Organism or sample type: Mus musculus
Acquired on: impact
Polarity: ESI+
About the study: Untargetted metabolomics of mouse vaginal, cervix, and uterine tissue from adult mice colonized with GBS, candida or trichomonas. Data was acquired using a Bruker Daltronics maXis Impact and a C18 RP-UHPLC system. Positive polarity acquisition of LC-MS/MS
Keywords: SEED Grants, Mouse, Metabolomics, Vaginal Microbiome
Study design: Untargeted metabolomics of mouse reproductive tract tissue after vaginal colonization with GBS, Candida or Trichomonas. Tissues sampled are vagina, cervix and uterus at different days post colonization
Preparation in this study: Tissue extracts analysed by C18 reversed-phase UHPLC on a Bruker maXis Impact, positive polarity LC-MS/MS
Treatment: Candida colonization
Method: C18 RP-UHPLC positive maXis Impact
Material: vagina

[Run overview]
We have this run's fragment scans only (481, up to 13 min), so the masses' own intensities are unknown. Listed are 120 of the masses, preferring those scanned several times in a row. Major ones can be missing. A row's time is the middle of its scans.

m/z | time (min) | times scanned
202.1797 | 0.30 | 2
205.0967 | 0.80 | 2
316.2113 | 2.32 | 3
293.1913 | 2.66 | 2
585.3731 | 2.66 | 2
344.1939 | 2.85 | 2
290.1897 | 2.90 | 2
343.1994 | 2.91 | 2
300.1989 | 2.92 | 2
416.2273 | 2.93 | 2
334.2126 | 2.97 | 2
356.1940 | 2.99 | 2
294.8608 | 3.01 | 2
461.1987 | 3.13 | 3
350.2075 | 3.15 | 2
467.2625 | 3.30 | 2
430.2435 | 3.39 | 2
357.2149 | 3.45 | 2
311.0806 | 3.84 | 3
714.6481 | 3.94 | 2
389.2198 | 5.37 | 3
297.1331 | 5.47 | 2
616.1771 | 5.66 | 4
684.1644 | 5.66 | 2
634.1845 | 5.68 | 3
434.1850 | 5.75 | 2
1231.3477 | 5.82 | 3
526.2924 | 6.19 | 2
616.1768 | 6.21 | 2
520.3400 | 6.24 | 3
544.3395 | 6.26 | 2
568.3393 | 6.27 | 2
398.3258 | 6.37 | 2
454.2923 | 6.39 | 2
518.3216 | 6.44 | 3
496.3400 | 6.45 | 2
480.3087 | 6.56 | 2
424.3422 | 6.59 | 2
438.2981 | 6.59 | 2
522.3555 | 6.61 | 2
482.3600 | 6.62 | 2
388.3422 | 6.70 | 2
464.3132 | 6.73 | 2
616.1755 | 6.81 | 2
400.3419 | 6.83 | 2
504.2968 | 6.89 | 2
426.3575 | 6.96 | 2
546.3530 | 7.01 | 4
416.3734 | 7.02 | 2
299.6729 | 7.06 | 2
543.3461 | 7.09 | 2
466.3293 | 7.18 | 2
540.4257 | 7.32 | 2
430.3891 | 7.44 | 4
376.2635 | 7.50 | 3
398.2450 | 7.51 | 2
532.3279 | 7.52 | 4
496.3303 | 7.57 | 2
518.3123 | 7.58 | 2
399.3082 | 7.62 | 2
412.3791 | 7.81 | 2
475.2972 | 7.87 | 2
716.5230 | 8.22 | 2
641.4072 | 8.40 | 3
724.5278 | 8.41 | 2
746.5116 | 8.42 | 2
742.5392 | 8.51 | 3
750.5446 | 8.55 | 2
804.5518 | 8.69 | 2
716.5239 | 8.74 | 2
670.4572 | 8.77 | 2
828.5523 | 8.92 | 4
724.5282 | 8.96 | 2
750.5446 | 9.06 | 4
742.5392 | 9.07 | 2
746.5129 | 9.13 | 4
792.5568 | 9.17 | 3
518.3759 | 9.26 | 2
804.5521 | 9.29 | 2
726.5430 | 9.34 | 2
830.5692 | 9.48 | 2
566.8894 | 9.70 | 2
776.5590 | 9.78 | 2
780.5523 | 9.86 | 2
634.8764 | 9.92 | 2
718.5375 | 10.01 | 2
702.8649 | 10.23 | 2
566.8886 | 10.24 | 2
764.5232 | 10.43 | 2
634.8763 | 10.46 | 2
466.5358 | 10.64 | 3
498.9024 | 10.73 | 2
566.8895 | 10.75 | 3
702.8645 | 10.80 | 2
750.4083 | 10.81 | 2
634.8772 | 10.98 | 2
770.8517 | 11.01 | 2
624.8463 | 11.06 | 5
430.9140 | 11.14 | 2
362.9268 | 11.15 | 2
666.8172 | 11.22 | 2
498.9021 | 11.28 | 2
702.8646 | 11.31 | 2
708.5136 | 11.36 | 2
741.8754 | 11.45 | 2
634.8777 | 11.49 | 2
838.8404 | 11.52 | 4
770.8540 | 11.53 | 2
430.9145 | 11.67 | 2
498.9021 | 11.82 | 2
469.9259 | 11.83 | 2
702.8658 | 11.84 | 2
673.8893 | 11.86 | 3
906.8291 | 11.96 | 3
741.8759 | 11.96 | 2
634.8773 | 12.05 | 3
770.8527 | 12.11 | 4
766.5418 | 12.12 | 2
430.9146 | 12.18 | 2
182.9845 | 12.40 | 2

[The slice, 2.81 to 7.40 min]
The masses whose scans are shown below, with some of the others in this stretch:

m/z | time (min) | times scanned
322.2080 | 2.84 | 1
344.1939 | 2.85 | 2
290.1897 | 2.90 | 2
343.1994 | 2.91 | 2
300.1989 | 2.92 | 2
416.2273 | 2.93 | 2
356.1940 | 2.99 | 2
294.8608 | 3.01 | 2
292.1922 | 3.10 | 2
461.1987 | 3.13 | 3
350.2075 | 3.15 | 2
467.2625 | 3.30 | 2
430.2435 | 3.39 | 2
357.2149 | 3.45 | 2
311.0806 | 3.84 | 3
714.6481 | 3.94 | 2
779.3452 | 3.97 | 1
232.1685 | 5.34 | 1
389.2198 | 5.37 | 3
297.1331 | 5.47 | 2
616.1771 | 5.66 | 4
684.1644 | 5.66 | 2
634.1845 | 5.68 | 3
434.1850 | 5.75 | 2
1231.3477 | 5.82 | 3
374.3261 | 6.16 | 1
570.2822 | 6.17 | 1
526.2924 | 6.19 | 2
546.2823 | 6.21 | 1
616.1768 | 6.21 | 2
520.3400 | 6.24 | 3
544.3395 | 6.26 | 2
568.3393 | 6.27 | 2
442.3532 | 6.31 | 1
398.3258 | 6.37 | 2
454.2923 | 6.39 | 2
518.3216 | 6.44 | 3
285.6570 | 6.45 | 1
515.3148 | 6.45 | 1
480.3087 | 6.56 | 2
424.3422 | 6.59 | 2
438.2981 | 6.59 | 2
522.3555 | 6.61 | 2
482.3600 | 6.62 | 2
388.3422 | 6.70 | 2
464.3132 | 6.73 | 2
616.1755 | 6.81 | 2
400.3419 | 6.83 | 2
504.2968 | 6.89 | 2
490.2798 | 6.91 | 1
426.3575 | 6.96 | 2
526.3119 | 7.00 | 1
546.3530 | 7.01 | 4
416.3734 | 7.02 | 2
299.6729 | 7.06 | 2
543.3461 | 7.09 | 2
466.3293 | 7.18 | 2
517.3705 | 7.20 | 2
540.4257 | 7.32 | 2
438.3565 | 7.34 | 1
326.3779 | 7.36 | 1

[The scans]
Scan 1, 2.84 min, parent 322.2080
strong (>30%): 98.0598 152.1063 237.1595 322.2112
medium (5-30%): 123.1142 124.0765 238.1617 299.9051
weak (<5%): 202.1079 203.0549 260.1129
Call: Not annotated.

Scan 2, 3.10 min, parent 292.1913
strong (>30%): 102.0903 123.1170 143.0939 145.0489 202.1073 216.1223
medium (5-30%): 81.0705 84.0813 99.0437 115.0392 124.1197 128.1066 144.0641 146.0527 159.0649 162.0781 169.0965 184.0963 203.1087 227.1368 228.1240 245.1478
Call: Fragments with one fitting formula: 123.1170 C9H15+, 115.0392 C5H7O3+, 84.0813 C5H10N+, 81.0705 C6H9+.

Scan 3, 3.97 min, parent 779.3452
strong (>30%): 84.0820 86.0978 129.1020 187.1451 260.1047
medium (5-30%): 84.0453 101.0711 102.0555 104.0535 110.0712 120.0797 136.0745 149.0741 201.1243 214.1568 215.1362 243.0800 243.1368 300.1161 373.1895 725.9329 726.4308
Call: Fragments with one fitting formula: 120.0797 C8H10N+, 102.0555 C4H8NO2+, 101.0711 C4H9N2O+. Often a marker: 120.0797 (phenylalanine immonium); isomers are possible.

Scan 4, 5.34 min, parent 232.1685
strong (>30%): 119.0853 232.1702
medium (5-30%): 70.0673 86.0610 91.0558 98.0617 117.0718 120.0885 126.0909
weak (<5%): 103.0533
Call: Ion formula probably C15H22NO+. This scan alone may not settle the call.
Annotated peaks: 232.1702 = C15H22NO+ precursor; 126.0909 = C7H12NO+; 119.0853 = C9H11+; 103.0533 = C8H7+

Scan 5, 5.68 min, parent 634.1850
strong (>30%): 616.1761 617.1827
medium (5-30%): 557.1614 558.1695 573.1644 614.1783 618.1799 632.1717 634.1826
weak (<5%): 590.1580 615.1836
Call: Candidate ion formulas, none certain: C26H31F3N3O12+ 0.50. Precursor loses H2O to 616.1761.

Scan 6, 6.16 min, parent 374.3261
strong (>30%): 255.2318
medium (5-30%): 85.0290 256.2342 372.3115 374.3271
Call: Ion formula probably C21H44NO4+.
Annotated peaks: 374.3271 = C21H44NO4+ precursor; 255.2318 = C16H31O2+; 85.0290 = C4H5O2+
Chance of each structure for C21H44NO4 [M]+: bis(2-hydroxyethyl)-methyl-(2-tetradecanoyloxyethyl)azanium, CCCCCCCCCCCCCC(=O)OCC[N+](C)(CCO)CCO (10%); not listed (90%)

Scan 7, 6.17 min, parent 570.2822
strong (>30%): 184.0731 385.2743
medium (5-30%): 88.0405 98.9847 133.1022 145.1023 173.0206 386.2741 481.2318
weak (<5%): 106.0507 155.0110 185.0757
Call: Likely the lipid LPS 22:6 (C28H44NO9P, [M+H]+).
Annotated peaks: 481.2318 = C25H38O7P+; 385.2743 = C25H37O3+; 184.0731 = C5H15NO4P+; 173.0206 = C3H10O6P+; 155.0110 = C3H8O5P+; 106.0507 = C3H8NO3+; 98.9847 = H4O4P+

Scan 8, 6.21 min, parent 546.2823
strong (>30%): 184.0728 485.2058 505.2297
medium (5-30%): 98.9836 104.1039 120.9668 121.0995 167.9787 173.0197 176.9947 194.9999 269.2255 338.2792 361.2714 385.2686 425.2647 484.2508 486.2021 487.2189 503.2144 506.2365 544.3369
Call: C26H45NO9P+; most likely C26H44NO9P as [M+H]+. No structure assigned.

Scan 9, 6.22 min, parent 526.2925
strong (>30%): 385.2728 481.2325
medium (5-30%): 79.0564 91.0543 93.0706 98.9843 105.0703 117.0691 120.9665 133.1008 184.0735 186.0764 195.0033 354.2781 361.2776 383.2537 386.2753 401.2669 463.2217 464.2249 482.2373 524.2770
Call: Ion formula probably C27H45NO7P+. Class: Glycerophospholipids.
Annotated peaks: 481.2325 = C25H38O7P+; 463.2217 = C25H36O6P+; 385.2728 = C25H37O3+; 383.2537 = C18H40O6P+; 361.2776 = C26H35N+•; 186.0764 = C8H12NO4+; 184.0735 = C5H15NO4P+; 133.1008 = C10H13+; 117.0691 = C9H9+; 105.0703 = C8H9+; 98.9843 = H4O4P+; 93.0706 = C7H9+; 91.0543 = C7H7+

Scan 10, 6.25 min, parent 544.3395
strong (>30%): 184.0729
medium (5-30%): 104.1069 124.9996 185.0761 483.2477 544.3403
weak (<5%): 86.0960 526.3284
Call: Likely the lipid LPC 20:4 (C28H50NO7P, [M+H]+).
Annotated peaks: 544.3403 = C28H51NO7P+ precursor; 526.3284 = C28H49NO6P+; 184.0729 = C5H15NO4P+; 124.9996 = C2H6O4P+; 104.1069 = C5H14NO+; 86.0960 = C5H12N+

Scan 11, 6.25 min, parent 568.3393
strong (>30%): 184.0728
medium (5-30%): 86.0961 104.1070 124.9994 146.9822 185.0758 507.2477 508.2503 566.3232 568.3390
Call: Likely the lipid LPC 22:6 (C30H50NO7P, [M+H]+).
Annotated peaks: 568.3390 = C30H51NO7P+ precursor; 184.0728 = C5H15NO4P+; 124.9994 = C2H6O4P+; 104.1070 = C5H14NO+; 86.0961 = C5H12N+

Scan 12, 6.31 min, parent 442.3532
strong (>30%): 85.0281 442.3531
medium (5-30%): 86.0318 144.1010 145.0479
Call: C25H48NO5+; most likely C25H47NO5 as [M+H]+. No structure assigned.
Annotated peaks: 442.3531 = C25H48NO5+ precursor; 144.1010 = C7H14NO2+; 85.0281 = C4H5O2+

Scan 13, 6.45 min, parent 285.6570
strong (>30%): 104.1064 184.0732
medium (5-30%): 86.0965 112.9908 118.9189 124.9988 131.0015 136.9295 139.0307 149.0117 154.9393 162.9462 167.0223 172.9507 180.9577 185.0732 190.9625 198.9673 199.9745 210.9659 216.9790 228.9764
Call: Reads as inorganic or metal-containing ion. This scan alone may not settle the call.

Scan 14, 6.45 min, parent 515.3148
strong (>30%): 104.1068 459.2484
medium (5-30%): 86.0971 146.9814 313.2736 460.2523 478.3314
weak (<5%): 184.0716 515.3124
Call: Fragments with one fitting formula: 104.1068 C5H14NO+, 86.0971 C5H12N+. Often a marker: 104.1068 (choline); isomers are possible.

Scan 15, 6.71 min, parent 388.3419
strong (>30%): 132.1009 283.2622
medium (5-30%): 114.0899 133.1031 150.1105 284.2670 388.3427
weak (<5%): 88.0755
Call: Likely 2-[bis(2-hydroxyethyl)amino]ethyl hexadecanoate, CCCCCCCCCCCCCCCC(=O)OCCN(CCO)CCO or a close isomer (C22H45NO4, [M+H]+).
Annotated peaks: 388.3427 = C22H46NO4+ precursor; 283.2622 = C18H35O2+; 132.1009 = C6H14NO2+; 88.0755 = C4H10NO+

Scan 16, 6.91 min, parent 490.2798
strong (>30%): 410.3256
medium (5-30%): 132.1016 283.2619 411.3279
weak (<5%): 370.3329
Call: C22H45NNaO7S+; most likely C22H45NO7S as [M+Na]+. No structure assigned.
Annotated peaks: 410.3256 = C22H45NNaO4+; 283.2619 = C18H35O2+; 132.1016 = C6H14NO2+
Chance of each structure for C22H45NO7S [M+Na]+: CCCCCCCCCCCCCCCC(=O)OCCN(CCO)CCOS(=O)(=O)O (in silico) (20%); not listed (80%)

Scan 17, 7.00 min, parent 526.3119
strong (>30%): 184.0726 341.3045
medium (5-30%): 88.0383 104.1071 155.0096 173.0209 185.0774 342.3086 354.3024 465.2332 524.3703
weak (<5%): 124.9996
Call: Tentatively the lipid LPS 18:0 (C24H48NO9P, [M+H]+).
Annotated peaks: 341.3045 = C21H41O3+; 184.0726 = C5H15NO4P+; 173.0209 = C3H10O6P+; 155.0096 = C3H8O5P+; 124.9996 = C2H6O4P+; 104.1071 = C5H14NO+; 88.0383 = C3H6NO2+

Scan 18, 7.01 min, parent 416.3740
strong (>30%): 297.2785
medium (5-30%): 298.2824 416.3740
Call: C24H50NO4+; most likely C24H50NO4 as [M]+. No structure assigned. This scan alone may not settle the call.
Annotated peaks: 416.3740 = C24H50NO4+ precursor; 297.2785 = C19H37O2+

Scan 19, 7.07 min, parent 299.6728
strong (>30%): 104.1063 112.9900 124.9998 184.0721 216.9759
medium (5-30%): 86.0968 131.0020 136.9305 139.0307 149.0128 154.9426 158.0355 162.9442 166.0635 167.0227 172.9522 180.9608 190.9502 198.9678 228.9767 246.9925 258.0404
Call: Fragments with one fitting formula: 86.0968 C5H12N+.

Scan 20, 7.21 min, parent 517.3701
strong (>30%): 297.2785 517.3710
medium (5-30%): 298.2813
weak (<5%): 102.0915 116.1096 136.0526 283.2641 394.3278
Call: Ion formula probably C26H54NaO8+. Another ion of the same compound would help confirm this.
Annotated peaks: 517.3710 = C26H54NaO8+ precursor; 297.2785 = C19H37O2+; 283.2641 = C18H35O2+

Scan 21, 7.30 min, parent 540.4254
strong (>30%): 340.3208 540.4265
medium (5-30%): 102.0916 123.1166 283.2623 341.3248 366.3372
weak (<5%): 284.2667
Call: C31H58NO6+; most likely C31H57NO6 as [M+H]+. No structure assigned.
Annotated peaks: 540.4265 = C31H58NO6+ precursor; 366.3372 = C23H44NO2+; 340.3208 = C21H42NO2+; 283.2623 = C18H35O2+; 123.1166 = C9H15+; 102.0916 = C5H12NO+
Chance of each structure for C31H57NO6 [M+H]+: CCCCCCCCCCCCCCCC(=O)OCCN1C(C)(C)CC(OC(=O)CCC(=O)O)CC1(C)C (in silico) (23%); not listed (77%)

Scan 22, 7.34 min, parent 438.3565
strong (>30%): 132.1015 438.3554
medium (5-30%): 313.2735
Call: C24H49NNaO4+; most likely C24H49NO4 as [M+Na]+. No structure assigned. This scan alone may not settle the call.
Annotated peaks: 438.3554 = C24H49NNaO4+ precursor; 313.2735 = C19H37O3+; 132.1015 = C6H14NO2+
Chance of each structure for C24H49NO4 [M+Na]+: CCCCCCCCCCCCCCCCCC(=O)OCCN(CCO)CCO (37%); not listed (63%)

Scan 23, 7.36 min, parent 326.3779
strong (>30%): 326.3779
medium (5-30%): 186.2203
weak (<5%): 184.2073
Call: Composition C22H48N+; not identified further. Class: Organonitrogen compounds. This scan alone may not settle the call.
Annotated peaks: 326.3779 = C22H48N+ precursor; 186.2203 = C12H28N+

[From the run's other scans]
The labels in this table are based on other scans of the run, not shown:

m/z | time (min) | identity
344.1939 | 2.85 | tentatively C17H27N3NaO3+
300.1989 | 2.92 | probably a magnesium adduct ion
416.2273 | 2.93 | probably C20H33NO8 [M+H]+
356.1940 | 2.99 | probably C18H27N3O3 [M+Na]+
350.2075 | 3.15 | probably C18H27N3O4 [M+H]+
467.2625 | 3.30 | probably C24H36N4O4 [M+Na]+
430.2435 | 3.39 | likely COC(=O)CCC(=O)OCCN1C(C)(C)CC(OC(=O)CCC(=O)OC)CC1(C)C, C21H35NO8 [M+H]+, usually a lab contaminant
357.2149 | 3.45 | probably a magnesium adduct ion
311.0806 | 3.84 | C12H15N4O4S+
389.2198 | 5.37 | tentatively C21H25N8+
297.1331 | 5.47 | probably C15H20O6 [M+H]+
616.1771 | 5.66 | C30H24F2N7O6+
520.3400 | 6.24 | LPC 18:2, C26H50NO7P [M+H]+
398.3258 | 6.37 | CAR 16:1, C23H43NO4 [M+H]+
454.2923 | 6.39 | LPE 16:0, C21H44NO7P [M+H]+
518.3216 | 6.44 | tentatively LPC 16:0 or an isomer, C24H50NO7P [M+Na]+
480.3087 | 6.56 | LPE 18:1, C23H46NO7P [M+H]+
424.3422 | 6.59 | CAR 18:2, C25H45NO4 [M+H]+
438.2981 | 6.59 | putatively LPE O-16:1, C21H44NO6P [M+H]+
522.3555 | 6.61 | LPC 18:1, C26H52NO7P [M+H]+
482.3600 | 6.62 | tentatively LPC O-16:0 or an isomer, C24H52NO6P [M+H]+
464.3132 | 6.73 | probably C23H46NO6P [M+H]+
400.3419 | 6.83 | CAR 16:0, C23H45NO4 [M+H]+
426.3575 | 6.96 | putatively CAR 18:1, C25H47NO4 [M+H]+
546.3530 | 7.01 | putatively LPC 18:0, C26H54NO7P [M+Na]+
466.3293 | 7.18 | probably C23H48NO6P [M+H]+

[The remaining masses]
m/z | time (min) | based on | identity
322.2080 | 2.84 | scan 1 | unknown
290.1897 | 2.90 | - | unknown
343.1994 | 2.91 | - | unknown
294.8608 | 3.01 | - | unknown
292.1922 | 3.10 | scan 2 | unknown
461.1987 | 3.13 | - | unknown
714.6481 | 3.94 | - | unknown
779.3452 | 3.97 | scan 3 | unknown
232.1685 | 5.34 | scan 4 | tentatively C15H22NO+
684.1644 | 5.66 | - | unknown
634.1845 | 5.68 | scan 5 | unknown
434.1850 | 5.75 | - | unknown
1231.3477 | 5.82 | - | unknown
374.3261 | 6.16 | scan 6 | tentatively C21H44NO4+
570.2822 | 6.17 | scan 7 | likely LPS 22:6, C28H44NO9P [M+H]+
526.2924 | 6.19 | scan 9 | tentatively C27H45NO7P+
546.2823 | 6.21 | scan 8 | probably C26H44NO9P [M+H]+
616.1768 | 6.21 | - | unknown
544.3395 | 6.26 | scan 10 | likely LPC 20:4, C28H50NO7P [M+H]+
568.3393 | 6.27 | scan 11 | likely LPC 22:6, C30H50NO7P [M+H]+
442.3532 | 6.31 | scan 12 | probably C25H47NO5 [M+H]+
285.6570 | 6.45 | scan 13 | probably an inorganic or metal-containing ion
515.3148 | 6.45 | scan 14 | unknown
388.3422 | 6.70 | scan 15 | likely 2-[bis(2-hydroxyethyl)amino]ethyl hexadecanoate or an isomer, C22H45NO4 [M+H]+, usually a lab contaminant
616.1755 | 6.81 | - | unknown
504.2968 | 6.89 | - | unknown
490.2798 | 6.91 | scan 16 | probably C22H45NO7S [M+Na]+
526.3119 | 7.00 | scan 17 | tentatively LPS 18:0, C24H48NO9P [M+H]+
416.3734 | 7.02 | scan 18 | probably C24H50NO4 [M]+
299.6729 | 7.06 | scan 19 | unknown
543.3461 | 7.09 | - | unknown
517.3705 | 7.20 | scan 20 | tentatively C26H54NaO8+
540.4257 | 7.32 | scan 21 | probably C31H57NO6 [M+H]+
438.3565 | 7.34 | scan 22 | probably C24H49NO4 [M+Na]+
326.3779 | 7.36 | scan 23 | probably C22H48N+